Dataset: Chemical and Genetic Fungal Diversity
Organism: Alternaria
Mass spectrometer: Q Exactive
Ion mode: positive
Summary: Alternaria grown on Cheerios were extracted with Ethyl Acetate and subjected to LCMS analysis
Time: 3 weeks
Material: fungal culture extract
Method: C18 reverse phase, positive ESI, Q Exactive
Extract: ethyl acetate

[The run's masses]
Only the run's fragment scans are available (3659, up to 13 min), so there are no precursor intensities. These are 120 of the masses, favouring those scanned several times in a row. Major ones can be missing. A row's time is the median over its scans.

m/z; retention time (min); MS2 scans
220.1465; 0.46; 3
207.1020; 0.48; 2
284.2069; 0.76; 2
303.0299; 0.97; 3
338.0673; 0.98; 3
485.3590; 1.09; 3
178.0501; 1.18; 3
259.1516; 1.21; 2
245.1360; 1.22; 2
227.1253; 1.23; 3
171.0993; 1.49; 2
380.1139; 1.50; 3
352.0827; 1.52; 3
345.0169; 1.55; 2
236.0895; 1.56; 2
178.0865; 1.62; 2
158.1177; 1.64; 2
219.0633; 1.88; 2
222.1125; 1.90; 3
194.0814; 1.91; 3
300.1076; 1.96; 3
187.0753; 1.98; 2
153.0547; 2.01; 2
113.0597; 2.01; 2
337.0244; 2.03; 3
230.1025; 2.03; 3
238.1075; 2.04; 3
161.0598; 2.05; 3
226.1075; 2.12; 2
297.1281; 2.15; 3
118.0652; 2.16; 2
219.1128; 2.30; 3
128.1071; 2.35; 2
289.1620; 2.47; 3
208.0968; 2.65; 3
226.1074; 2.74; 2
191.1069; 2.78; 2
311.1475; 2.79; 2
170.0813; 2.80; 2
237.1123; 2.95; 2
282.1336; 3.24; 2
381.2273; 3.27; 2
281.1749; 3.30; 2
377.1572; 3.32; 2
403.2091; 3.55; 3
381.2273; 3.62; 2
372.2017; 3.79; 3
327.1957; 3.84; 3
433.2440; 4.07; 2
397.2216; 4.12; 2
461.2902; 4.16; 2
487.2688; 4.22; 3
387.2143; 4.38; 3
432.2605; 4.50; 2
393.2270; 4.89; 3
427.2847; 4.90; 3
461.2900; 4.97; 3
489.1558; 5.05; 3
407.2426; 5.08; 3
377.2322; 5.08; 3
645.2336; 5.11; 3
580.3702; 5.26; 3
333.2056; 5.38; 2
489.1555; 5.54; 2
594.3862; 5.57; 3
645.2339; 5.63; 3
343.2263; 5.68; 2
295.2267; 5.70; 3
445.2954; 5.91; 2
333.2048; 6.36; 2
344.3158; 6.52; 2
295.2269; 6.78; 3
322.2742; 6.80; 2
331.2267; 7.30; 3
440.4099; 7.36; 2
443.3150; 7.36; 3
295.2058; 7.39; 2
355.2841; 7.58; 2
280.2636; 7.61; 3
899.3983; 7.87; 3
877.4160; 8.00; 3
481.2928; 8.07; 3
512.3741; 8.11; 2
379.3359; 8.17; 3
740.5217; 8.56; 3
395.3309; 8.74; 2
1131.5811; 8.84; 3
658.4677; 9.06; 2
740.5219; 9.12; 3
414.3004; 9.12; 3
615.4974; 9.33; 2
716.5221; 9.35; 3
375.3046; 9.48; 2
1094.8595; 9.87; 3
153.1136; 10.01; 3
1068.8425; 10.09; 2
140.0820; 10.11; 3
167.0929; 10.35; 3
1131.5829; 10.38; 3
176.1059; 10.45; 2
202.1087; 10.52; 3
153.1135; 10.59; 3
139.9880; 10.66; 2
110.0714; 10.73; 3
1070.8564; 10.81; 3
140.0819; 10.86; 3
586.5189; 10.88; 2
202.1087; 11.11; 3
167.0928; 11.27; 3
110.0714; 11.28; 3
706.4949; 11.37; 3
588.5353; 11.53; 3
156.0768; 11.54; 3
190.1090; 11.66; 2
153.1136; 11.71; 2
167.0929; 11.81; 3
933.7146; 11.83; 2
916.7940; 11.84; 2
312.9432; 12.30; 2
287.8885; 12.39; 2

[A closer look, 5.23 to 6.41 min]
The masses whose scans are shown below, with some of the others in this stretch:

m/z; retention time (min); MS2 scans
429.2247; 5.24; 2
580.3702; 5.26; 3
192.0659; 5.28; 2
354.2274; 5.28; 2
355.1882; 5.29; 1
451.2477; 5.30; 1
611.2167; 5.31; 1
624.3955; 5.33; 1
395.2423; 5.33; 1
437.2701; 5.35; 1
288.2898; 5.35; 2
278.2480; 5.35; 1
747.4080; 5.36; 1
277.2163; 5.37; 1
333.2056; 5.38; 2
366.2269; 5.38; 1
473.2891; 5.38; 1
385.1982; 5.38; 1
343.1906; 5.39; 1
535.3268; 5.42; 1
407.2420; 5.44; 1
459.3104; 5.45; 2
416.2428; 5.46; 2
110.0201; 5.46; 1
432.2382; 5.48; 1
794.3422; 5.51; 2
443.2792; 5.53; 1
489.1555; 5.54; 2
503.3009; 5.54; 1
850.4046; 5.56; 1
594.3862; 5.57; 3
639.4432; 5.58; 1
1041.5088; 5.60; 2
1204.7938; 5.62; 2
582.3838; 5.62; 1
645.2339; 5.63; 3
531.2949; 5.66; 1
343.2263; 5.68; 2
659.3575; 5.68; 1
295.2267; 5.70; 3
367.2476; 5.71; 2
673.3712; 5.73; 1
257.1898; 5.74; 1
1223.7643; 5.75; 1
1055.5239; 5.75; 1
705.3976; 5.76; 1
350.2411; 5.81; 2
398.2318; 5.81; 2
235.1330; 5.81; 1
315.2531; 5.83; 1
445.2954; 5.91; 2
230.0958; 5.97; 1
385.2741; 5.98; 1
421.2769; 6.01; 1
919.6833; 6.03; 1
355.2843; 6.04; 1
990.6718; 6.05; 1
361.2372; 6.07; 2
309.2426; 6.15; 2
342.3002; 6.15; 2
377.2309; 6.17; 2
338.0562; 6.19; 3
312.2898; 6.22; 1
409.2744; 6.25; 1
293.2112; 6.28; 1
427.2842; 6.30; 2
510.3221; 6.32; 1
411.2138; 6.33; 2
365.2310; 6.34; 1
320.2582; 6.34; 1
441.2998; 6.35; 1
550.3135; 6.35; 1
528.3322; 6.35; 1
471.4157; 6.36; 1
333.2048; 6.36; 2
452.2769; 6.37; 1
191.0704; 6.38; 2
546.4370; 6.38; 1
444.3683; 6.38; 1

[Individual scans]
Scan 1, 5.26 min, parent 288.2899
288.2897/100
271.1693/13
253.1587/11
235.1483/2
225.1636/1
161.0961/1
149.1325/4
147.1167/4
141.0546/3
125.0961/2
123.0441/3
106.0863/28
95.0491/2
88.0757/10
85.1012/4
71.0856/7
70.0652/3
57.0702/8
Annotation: Best ion formula, uncertain: C17H38NO2+.
Peaks:
m/z 288.2897 C17H38NO2+ (precursor)
m/z 149.1325 C11H17+
m/z 125.0961 C8H13O+
m/z 106.0863 C4H12NO2+
m/z 88.0757 C4H10NO+
m/z 85.1012 C6H13+
m/z 71.0856 C5H11+
m/z 70.0652 C4H8N+
m/z 57.0702 C4H9+

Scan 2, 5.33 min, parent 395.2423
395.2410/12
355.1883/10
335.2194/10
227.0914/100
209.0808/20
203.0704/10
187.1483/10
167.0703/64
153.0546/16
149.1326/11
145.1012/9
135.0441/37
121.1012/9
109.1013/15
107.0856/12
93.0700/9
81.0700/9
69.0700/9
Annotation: Best ion formula, uncertain: C22H35O6+.
Peaks:
m/z 395.2410 C22H35O6+ (precursor)
m/z 227.0914 C11H15O5+
m/z 209.0808 C11H13O4+
m/z 203.0704 C12H11O3+
m/z 187.1483 C14H19+
m/z 167.0703 C9H11O3+
m/z 153.0546 C8H9O3+
m/z 149.1326 C11H17+
m/z 145.1012 C11H13+
m/z 135.0441 C8H7O2+
m/z 121.1012 C9H13+
m/z 109.1013 C8H13+
m/z 107.0856 C8H11+
m/z 93.0700 C7H9+
m/z 81.0700 C6H9+
m/z 69.0700 C5H9+

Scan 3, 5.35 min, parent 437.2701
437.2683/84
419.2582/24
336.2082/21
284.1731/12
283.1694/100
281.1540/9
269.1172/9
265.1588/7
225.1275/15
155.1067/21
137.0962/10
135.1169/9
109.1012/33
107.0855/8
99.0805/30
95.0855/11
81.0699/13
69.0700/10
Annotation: Best ion formula, uncertain: C28H37O4+. Another ion of the same compound would help confirm this.
Peaks:
m/z 437.2683 C28H37O4+ (precursor)
m/z 419.2582 C28H35O3+ (loss of H2O)
m/z 336.2082 C23H28O2+•
m/z 283.1694 C19H23O2+
m/z 281.1540 C19H21O2+
m/z 269.1172 C17H17O3+
m/z 265.1588 C19H21O+
m/z 225.1275 C16H17O+
m/z 155.1067 C9H15O2+
m/z 137.0962 C9H13O+
m/z 135.1169 C10H15+
m/z 109.1012 C8H13+
m/z 107.0855 C8H11+
m/z 99.0805 C6H11O+
m/z 95.0855 C7H11+
m/z 81.0699 C6H9+
m/z 69.0700 C5H9+

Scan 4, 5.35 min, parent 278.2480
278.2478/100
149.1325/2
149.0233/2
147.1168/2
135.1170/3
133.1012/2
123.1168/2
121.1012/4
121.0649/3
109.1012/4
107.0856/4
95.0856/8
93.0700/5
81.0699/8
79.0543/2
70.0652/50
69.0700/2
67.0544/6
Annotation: Likely formula C18H31NO ([M+H]+, ion C18H32NO+).
Peaks:
m/z 278.2478 C18H32NO+ (precursor)
m/z 149.1325 C11H17+
m/z 147.1168 C11H15+
m/z 135.1170 C10H15+
m/z 133.1012 C10H13+
m/z 123.1168 C9H15+
m/z 121.1012 C9H13+
m/z 121.0649 C8H9O+
m/z 109.1012 C8H13+
m/z 107.0856 C8H11+
m/z 95.0856 C7H11+
m/z 93.0700 C7H9+
m/z 81.0699 C6H9+
m/z 70.0652 C4H8N+
m/z 69.0700 C5H9+
m/z 67.0544 C5H7+

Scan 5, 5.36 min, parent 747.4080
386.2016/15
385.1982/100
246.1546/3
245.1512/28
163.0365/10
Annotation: The ion is C42H60NaO10+. Class: Naphthopyrans.
Peaks:
m/z 385.1982 C21H30NaO5+
m/z 245.1512 C14H22NaO2+
m/z 163.0365 C7H8NaO3+

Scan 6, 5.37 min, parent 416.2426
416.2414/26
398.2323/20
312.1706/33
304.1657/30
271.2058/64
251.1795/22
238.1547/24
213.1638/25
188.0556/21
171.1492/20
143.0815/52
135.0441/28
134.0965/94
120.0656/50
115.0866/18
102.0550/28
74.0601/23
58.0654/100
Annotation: Likely formula C24H33NO5 ([M+H]+, ion C24H34NO5+). A better scan would help confirm this.
Peaks:
m/z 416.2414 C24H34NO5+ (precursor)
m/z 398.2323 C24H32NO4+ (loss of H2O)
m/z 271.2058 C19H27O+
m/z 251.1795 C19H23+
m/z 213.1638 C16H21+
m/z 188.0556 C7H10NO5+
m/z 135.0441 C8H7O2+
m/z 134.0965 C9H12N+
m/z 120.0656 C4H10NO3+
m/z 102.0550 C4H8NO2+
m/z 74.0601 C3H8NO+
m/z 58.0654 C3H8N+

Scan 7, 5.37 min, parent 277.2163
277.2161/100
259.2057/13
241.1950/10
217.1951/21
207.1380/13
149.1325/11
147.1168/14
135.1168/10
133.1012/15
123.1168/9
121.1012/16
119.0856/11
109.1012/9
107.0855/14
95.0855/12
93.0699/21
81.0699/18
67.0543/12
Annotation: Precursor ion composition C18H29O2+; no structure assigned.
Peaks:
m/z 277.2161 C18H29O2+ (precursor)
m/z 259.2057 C18H27O+ (loss of H2O)
m/z 241.1950 C18H25+ (loss of 2 H2O)
m/z 217.1951 C16H25+ (loss of C2H4O2)
m/z 207.1380 C13H19O2+ (loss of C5H10)
m/z 149.1325 C11H17+
m/z 147.1168 C11H15+
m/z 135.1168 C10H15+
m/z 133.1012 C10H13+
m/z 123.1168 C9H15+
m/z 121.1012 C9H13+
m/z 119.0856 C9H11+
m/z 109.1012 C8H13+
m/z 107.0855 C8H11+
m/z 95.0855 C7H11+
m/z 93.0699 C7H9+
m/z 81.0699 C6H9+
m/z 67.0543 C5H7+

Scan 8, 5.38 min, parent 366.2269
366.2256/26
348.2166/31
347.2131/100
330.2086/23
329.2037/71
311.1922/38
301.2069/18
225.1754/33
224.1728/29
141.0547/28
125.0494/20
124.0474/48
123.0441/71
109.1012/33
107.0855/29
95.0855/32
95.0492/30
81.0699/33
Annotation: Best ion formula, uncertain: C20H32NO5+. A better scan would help confirm this.

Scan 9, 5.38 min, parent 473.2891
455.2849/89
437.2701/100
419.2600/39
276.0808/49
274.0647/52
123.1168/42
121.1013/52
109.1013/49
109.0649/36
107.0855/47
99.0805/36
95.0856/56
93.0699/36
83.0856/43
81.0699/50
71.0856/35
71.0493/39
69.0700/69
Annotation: The ion is C28H41O6+.
Peaks:
m/z 437.2701 C28H37O4+ (loss of 2 H2O)
m/z 123.1168 C9H15+
m/z 121.1013 C9H13+
m/z 109.1013 C8H13+
m/z 109.0649 C7H9O+
m/z 107.0855 C8H11+
m/z 99.0805 C6H11O+
m/z 95.0856 C7H11+
m/z 93.0699 C7H9+
m/z 83.0856 C6H11+
m/z 81.0699 C6H9+
m/z 71.0856 C5H11+
m/z 71.0493 C4H7O+
m/z 69.0700 C5H9+

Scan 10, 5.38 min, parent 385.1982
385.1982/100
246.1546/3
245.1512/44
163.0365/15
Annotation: Likely formula C21H30O5 ([M+Na]+, ion C21H30NaO5+).
Candidates for C21H30O5 [M+Na]+, with the chance of each:
Talarolutin A, CC1CC(=O)C2=C(O1)OC1(C)CCC3C(C)(C)C(O)CC(=O)C3(C)C1C2 (0.06)
CC1CC(=O)C2=C(O1)OC1(C)CCC3(O)C(C)(C)CCC(=O)C3(C)C1C2 (0.04)
something else (0.90)
Peaks:
m/z 385.1982 C21H30NaO5+ (precursor)
m/z 245.1512 C14H22NaO2+
m/z 163.0365 C7H8NaO3+

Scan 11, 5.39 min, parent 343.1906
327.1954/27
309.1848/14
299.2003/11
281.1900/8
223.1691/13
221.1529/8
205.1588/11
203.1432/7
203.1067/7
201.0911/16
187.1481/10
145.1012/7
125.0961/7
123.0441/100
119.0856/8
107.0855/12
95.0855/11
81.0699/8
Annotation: The ion is C21H27O4+.
Peaks:
m/z 299.2003 C20H27O2+ (loss of CO2)
m/z 281.1900 C20H25O+ (loss of CH2O3)
m/z 223.1691 C14H23O2+
m/z 221.1529 C14H21O2+
m/z 205.1588 C14H21O+
m/z 203.1432 C14H19O+
m/z 203.1067 C13H15O2+
m/z 201.0911 C13H13O2+
m/z 187.1481 C14H19+
m/z 145.1012 C11H13+
m/z 125.0961 C8H13O+
m/z 123.0441 C7H7O2+
m/z 119.0856 C9H11+
m/z 107.0855 C8H11+
m/z 95.0855 C7H11+
m/z 81.0699 C6H9+

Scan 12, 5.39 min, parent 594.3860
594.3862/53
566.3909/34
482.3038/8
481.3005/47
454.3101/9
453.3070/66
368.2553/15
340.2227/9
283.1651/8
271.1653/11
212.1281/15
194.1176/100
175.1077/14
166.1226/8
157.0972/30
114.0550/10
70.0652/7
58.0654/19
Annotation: Likely formula C30H51N5O7 ([M+H]+, ion C30H52N5O7+). Class: Peptidomimetics.
Candidates for C30H51N5O7 [M+H]+, with the chance of each:
Destruxin B, CCC(C)C1N=C(O)C2CCCN2C(=O)C(CC(C)C)OC(=O)CCN=C(O)C(C)N(C)C(=O)C(C(C)C)N(C)C1=O (0.10)
Bursaphelocide-B, CCC(C)C1N=C(O)C2CCCN2C(=O)C(C(C)CC)OC(=O)CCN=C(O)C(C)N(C)C(=O)C(C(C)C)N(C)C1=O (0.05)
something else (0.85)
Peaks:
m/z 594.3862 C30H52N5O7+ (precursor)
m/z 566.3909 C29H52N5O6+ (loss of CO)
m/z 453.3070 C23H41N4O5+
m/z 368.2553 C19H34N3O4+
m/z 340.2227 C17H30N3O4+
m/z 283.1651 C14H23N2O4+
m/z 271.1653 C13H23N2O4+
m/z 212.1281 C11H18NO3+
m/z 194.1176 C11H16NO2+
m/z 175.1077 C7H15N2O3+
m/z 166.1226 C10H16NO+
m/z 157.0972 C7H13N2O2+
m/z 114.0550 C5H8NO2+
m/z 70.0652 C4H8N+
m/z 58.0654 C3H8N+

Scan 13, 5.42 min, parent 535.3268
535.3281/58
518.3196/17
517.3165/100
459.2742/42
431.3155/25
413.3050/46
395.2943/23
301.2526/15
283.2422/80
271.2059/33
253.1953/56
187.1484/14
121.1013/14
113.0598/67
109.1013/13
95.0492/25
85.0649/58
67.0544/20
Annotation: The ion is C30H47O8+. Class: Steroids and steroid derivatives.
Peaks:
m/z 535.3281 C30H47O8+ (precursor)
m/z 517.3165 C30H45O7+ (loss of H2O)
m/z 459.2742 C27H39O6+ (loss of C3H8O2)
m/z 431.3155 C27H43O4+
m/z 413.3050 C27H41O3+
m/z 395.2943 C27H39O2+
m/z 301.2526 C21H33O+
m/z 283.2422 C21H31+
m/z 271.2059 C19H27O+
m/z 253.1953 C19H25+
m/z 187.1484 C14H19+
m/z 121.1013 C9H13+
m/z 113.0598 C6H9O2+
m/z 109.1013 C8H13+
m/z 95.0492 C6H7O+
m/z 85.0649 C5H9O+
m/z 67.0544 C5H7+

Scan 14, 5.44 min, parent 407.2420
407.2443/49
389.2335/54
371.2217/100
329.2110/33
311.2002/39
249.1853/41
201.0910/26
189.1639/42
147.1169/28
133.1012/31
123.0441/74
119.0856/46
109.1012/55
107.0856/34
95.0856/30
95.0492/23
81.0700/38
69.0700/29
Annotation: Likely formula C23H34O6 ([M+H]+, ion C23H35O6+).
Peaks:
m/z 407.2443 C23H35O6+ (precursor)
m/z 389.2335 C23H33O5+ (loss of H2O)
m/z 371.2217 C23H31O4+ (loss of 2 H2O)
m/z 329.2110 C21H29O3+ (loss of C2H6O3)
m/z 311.2002 C21H27O2+
m/z 249.1853 C16H25O2+
m/z 201.0910 C13H13O2+
m/z 189.1639 C14H21+
m/z 147.1169 C11H15+
m/z 133.1012 C10H13+
m/z 123.0441 C7H7O2+
m/z 119.0856 C9H11+
m/z 109.1012 C8H13+
m/z 107.0856 C8H11+
m/z 95.0856 C7H11+
m/z 95.0492 C6H7O+
m/z 81.0700 C6H9+
m/z 69.0700 C5H9+

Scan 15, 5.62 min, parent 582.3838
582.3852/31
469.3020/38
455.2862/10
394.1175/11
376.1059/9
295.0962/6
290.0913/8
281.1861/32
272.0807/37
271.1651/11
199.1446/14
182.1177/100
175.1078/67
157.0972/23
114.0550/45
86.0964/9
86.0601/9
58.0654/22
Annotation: Likely formula C29H51N5O7 ([M+H]+, ion C29H52N5O7+). Class: Peptidomimetics.
Peaks:
m/z 582.3852 C29H52N5O7+ (precursor)
m/z 469.3020 C23H41N4O6+
m/z 455.2862 C22H39N4O6+
m/z 295.0962 C18H15O4+
m/z 281.1861 C15H25N2O3+
m/z 271.1651 C13H23N2O4+
m/z 199.1446 C10H19N2O2+
m/z 182.1177 C10H16NO2+
m/z 175.1078 C7H15N2O3+
m/z 157.0972 C7H13N2O2+
m/z 114.0550 C5H8NO2+
m/z 86.0964 C5H12N+
m/z 86.0601 C4H8NO+
m/z 58.0654 C3H8N+

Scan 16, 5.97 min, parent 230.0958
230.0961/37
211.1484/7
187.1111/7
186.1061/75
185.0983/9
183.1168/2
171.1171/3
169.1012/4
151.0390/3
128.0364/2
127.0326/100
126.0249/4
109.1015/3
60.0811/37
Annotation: Putatively Ergothioneine (C9H16N3O2S, [M]+): c1[nH]c(=S)[nH]c1CC(C(=O)O)[N+](C)(C)C. Class: Organic acids and derivatives / Carboxylic acids and derivatives.
Peaks:
m/z 230.0961 C9H16N3O2S+ (precursor)
m/z 186.1061 C8H16N3S+ (loss of CO2)
m/z 127.0326 C5H7N2S+
m/z 60.0811 C3H10N+ protonated trimethylamine

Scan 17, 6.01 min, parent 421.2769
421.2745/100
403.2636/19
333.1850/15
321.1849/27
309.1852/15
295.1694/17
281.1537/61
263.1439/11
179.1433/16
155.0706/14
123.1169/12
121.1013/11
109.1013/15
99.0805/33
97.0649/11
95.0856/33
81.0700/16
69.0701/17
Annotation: By mass alone: 155.0706 C8H11O3+, 123.1169 C9H15+, 121.1013 C9H13+, 109.1013 C8H13+, 99.0805 C6H11O+, 97.0649 C6H9O+, 95.0856 C7H11+, 81.0700 C6H9+, 69.0701 C5H9+. No formula scored well. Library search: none.

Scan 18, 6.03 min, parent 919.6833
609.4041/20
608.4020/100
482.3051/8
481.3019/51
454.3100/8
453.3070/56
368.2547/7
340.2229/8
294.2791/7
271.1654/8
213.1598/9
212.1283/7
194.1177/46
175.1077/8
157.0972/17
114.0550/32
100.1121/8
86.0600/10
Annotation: By mass alone: 157.0972 C7H13N2O2+, 114.0550 C5H8NO2+, 100.1121 C6H14N+, 86.0600 C4H8NO+. No formula scored well. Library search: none.

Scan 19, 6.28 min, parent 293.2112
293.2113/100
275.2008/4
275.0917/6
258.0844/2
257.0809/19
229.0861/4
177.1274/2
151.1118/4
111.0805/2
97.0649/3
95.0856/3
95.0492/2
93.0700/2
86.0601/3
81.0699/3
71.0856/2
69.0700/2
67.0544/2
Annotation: The ion is C18H29O3+.

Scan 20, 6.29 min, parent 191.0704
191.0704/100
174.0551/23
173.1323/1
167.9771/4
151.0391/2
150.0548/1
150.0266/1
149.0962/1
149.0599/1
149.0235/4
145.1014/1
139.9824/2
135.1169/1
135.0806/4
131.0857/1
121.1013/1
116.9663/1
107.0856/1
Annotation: Probably not a sample metabolite as such: calcium adduct ion, CaC5H15N2O3+.

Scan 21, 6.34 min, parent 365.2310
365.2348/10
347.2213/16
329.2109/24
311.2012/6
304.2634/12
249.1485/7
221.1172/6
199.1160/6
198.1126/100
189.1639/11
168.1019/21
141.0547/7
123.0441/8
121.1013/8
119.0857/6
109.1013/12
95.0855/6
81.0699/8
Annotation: Likely formula C21H32O5 ([M+H]+, ion C21H33O5+). Much of the strong signal is not assigned to this ion.

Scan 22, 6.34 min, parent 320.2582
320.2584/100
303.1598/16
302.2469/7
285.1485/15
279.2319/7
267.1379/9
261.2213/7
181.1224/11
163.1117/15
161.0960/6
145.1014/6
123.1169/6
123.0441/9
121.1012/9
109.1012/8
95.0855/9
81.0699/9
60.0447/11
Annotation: The ion is C20H34NO2+. A better scan would help confirm this.
Peaks:
m/z 320.2584 C20H34NO2+ (precursor)
m/z 302.2469 C20H32NO+ (loss of H2O)
m/z 279.2319 C18H31O2+ (loss of C2H3N)
m/z 261.2213 C18H29O+ (loss of C2H5NO)
m/z 181.1224 C11H17O2+
m/z 163.1117 C11H15O+
m/z 161.0960 C11H13O+
m/z 145.1014 C11H13+
m/z 123.1169 C9H15+
m/z 123.0441 C7H7O2+
m/z 121.1012 C9H13+
m/z 109.1012 C8H13+
m/z 95.0855 C7H11+
m/z 81.0699 C6H9+
m/z 60.0447 C2H6NO+

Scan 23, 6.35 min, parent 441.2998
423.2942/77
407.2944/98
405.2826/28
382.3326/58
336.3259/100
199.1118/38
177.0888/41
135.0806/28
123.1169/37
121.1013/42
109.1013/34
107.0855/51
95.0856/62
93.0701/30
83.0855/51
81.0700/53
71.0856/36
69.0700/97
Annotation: By mass alone: 135.0806 C9H11O+, 123.1169 C9H15+, 121.1013 C9H13+, 109.1013 C8H13+, 107.0855 C8H11+, 95.0856 C7H11+, 93.0701 C7H9+, 83.0855 C6H11+, 81.0700 C6H9+, 71.0856 C5H11+, 69.0700 C5H9+. No formula scored well. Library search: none.

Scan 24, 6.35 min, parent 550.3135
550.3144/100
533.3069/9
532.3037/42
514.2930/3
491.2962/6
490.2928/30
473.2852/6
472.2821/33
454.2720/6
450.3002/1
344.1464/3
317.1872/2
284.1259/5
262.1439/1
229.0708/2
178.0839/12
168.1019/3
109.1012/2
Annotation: Best ion formula, uncertain: C31H45NNaO6+.
Peaks:
m/z 550.3144 C31H45NNaO6+ (precursor)
m/z 532.3037 C31H43NNaO5+ (loss of H2O)
m/z 490.2928 C29H41NNaO4+ (loss of C2H4O2)
m/z 472.2821 C29H39NNaO3+ (loss of C2H6O3)
m/z 344.1464 C17H23NNaO5+
m/z 284.1259 C15H19NNaO3+
m/z 229.0708 C10H13O6+
m/z 178.0839 C8H13NNaO2+
m/z 168.1019 C9H14NO2+

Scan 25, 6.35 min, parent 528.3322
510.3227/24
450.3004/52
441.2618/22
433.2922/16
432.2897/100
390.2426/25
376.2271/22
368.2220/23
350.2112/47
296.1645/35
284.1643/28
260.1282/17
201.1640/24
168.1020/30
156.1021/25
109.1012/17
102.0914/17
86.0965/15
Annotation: The ion is C31H46NO6+.
Peaks:
m/z 510.3227 C31H44NO5+ (loss of H2O)
m/z 450.3004 C29H40NO3+ (loss of C2H6O3)
m/z 432.2897 C29H38NO2+
m/z 368.2220 C23H30NO3+
m/z 350.2112 C23H28NO2+
m/z 296.1645 C19H22NO2+
m/z 284.1643 C18H22NO2+
m/z 260.1282 C15H18NO3+
m/z 201.1640 C15H21+
m/z 168.1020 C9H14NO2+
m/z 156.1021 C8H14NO2+
m/z 109.1012 C8H13+
m/z 102.0914 C5H12NO+
m/z 86.0965 C5H12N+

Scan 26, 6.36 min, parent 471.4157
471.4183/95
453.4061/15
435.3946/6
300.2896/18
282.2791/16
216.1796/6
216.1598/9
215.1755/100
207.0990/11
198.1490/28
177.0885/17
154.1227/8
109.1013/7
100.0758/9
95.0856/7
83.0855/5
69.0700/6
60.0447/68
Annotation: Best ion formula, uncertain: C27H55N2O4+.
Peaks:
m/z 471.4183 C27H55N2O4+ (precursor)
m/z 453.4061 C27H53N2O3+ (loss of H2O)
m/z 435.3946 C27H51N2O2+ (loss of 2 H2O)
m/z 300.2896 C18H38NO2+
m/z 282.2791 C18H36NO+
m/z 216.1598 C11H22NO3+
m/z 215.1755 C11H23N2O2+
m/z 198.1490 C11H20NO2+
m/z 154.1227 C9H16NO+
m/z 109.1013 C8H13+
m/z 100.0758 C5H10NO+
m/z 95.0856 C7H11+
m/z 83.0855 C6H11+
m/z 69.0700 C5H9+
m/z 60.0447 C2H6NO+

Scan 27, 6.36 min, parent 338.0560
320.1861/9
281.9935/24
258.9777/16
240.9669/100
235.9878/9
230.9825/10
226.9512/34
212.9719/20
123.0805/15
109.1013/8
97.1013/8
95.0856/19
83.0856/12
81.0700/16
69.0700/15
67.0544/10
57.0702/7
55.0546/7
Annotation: Likely inorganic or metal-containing ion.

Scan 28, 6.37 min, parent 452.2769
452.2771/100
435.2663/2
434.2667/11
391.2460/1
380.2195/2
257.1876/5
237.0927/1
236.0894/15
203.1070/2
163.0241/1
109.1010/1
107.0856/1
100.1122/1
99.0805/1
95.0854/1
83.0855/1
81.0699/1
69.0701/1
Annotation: Tentatively Antibiotic PF 1052, CCC(C)C1C(=O)C(=C(O)C2C3C(C)CC(C)CC3C=CC2C2(C)OC2C)C(=O)N1C or a related isomer (C26H39NO4, [M+Na]+). Class: Pyrrolidines.
Peaks:
m/z 452.2771 C26H39NNaO4+ (precursor)
m/z 434.2667 C26H37NNaO3+ (loss of H2O)
m/z 380.2195 C22H31NNaO3+ (loss of C4H8O)
m/z 257.1876 C16H26NaO+
m/z 236.0894 C10H15NNaO4+
m/z 203.1070 C13H15O2+
m/z 109.1010 C8H13+
m/z 107.0856 C8H11+
m/z 100.1122 C6H14N+
m/z 99.0805 C6H11O+
m/z 95.0854 C7H11+
m/z 83.0855 C6H11+
m/z 81.0699 C6H9+
m/z 69.0701 C5H9+

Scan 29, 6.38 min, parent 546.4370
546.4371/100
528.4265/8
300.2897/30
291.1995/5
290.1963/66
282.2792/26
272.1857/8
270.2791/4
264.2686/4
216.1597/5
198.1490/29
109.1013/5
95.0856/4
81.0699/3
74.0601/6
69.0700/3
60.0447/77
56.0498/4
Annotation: Likely formula C30H59NO7 ([M+H]+, ion C30H60NO7+).
Peaks:
m/z 546.4371 C30H60NO7+ (precursor)
m/z 528.4265 C30H58NO6+ (loss of H2O)
m/z 300.2897 C18H38NO2+
m/z 290.1963 C14H28NO5+
m/z 282.2792 C18H36NO+
m/z 272.1857 C14H26NO4+
m/z 270.2791 C17H36NO+
m/z 264.2686 C18H34N+
m/z 216.1597 C11H22NO3+
m/z 198.1490 C11H20NO2+
m/z 109.1013 C8H13+
m/z 95.0856 C7H11+
m/z 81.0699 C6H9+
m/z 74.0601 C3H8NO+
m/z 69.0700 C5H9+
m/z 60.0447 C2H6NO+
m/z 56.0498 C3H6N+

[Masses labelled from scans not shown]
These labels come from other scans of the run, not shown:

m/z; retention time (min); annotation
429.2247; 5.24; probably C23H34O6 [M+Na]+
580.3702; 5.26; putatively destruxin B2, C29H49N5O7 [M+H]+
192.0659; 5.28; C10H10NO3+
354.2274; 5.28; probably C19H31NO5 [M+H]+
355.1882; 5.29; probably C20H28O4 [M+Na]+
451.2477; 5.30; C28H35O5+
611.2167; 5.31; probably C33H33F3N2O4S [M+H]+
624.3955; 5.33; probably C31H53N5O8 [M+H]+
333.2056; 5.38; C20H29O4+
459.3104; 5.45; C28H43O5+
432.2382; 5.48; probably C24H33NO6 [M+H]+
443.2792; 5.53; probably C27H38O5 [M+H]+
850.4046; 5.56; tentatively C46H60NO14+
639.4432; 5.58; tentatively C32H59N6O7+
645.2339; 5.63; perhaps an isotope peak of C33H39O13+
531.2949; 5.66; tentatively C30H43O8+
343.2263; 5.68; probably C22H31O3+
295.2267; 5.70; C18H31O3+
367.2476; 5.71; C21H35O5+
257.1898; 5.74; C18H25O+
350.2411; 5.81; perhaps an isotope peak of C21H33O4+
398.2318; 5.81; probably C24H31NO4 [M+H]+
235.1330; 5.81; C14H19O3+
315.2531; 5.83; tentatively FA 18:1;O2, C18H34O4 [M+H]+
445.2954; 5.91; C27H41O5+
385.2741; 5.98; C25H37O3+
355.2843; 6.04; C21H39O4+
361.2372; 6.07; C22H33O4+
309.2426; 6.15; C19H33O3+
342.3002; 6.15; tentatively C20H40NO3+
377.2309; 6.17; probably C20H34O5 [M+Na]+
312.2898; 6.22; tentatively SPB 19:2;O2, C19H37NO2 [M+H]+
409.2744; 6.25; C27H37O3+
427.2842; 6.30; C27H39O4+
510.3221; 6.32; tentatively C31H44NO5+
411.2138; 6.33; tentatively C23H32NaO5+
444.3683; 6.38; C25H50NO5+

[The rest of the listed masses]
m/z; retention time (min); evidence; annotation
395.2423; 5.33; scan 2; tentatively C22H35O6+
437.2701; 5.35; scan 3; tentatively C28H37O4+
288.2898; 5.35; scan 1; tentatively C17H38NO2+
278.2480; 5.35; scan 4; probably C18H31NO [M+H]+
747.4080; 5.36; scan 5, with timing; probably [2M+Na]+ of the molecule that gives 385.1982 (C21H30O5)
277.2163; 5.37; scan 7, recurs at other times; C18H29O2+ (perhaps background, or a peak's tail)
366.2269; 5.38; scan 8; tentatively C20H32NO5+
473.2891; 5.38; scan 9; C28H41O6+
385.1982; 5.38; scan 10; probably C21H30O5 [M+Na]+
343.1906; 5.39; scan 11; C21H27O4+
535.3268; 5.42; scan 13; C30H47O8+
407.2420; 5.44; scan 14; probably C23H34O6 [M+H]+
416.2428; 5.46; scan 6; probably C24H33NO5 [M+H]+
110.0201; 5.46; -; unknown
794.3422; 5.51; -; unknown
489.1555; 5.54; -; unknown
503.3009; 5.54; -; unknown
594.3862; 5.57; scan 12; probably C30H51N5O7 [M+H]+
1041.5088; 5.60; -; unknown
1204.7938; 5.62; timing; probably [2M+NH4]+ of the molecule that gives 594.3862 (C30H51N5O7)
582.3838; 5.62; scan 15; probably C29H51N5O7 [M+H]+
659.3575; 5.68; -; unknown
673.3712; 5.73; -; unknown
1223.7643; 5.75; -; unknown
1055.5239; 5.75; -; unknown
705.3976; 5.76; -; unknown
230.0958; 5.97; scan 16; putatively Ergothioneine, C9H16N3O2S [M]+
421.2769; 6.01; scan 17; unknown
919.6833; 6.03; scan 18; unknown
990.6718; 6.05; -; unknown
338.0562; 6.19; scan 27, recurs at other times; probably an inorganic or metal-containing ion (perhaps background, or a peak's tail)
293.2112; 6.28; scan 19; probably C18H29O3+
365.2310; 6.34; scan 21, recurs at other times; probably C21H32O5 [M+H]+ (the spectrum may be mixed) (perhaps background, or a peak's tail)
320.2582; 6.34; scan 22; probably C20H34NO2+
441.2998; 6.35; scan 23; unknown
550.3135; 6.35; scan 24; tentatively C31H45NNaO6+
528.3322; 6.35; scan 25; C31H46NO6+
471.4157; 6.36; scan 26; tentatively C27H55N2O4+
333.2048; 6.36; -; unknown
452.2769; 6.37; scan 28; tentatively Antibiotic PF 1052 or an isomer, C26H39NO4 [M+Na]+
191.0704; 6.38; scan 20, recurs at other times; probably a calcium adduct ion (perhaps background, or a peak's tail)
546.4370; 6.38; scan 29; probably C30H59NO7 [M+H]+

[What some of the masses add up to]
- At 5.38 min, 2 masses probably come from one molecule, C21H30O5: 385.1982 [M+Na]+ and 747.4080 [2M+Na]+.
- At 5.57 min, 2 masses probably come from one molecule, C30H51N5O7: 594.3862 [M+H]+ and 1204.7938 [2M+NH4]+.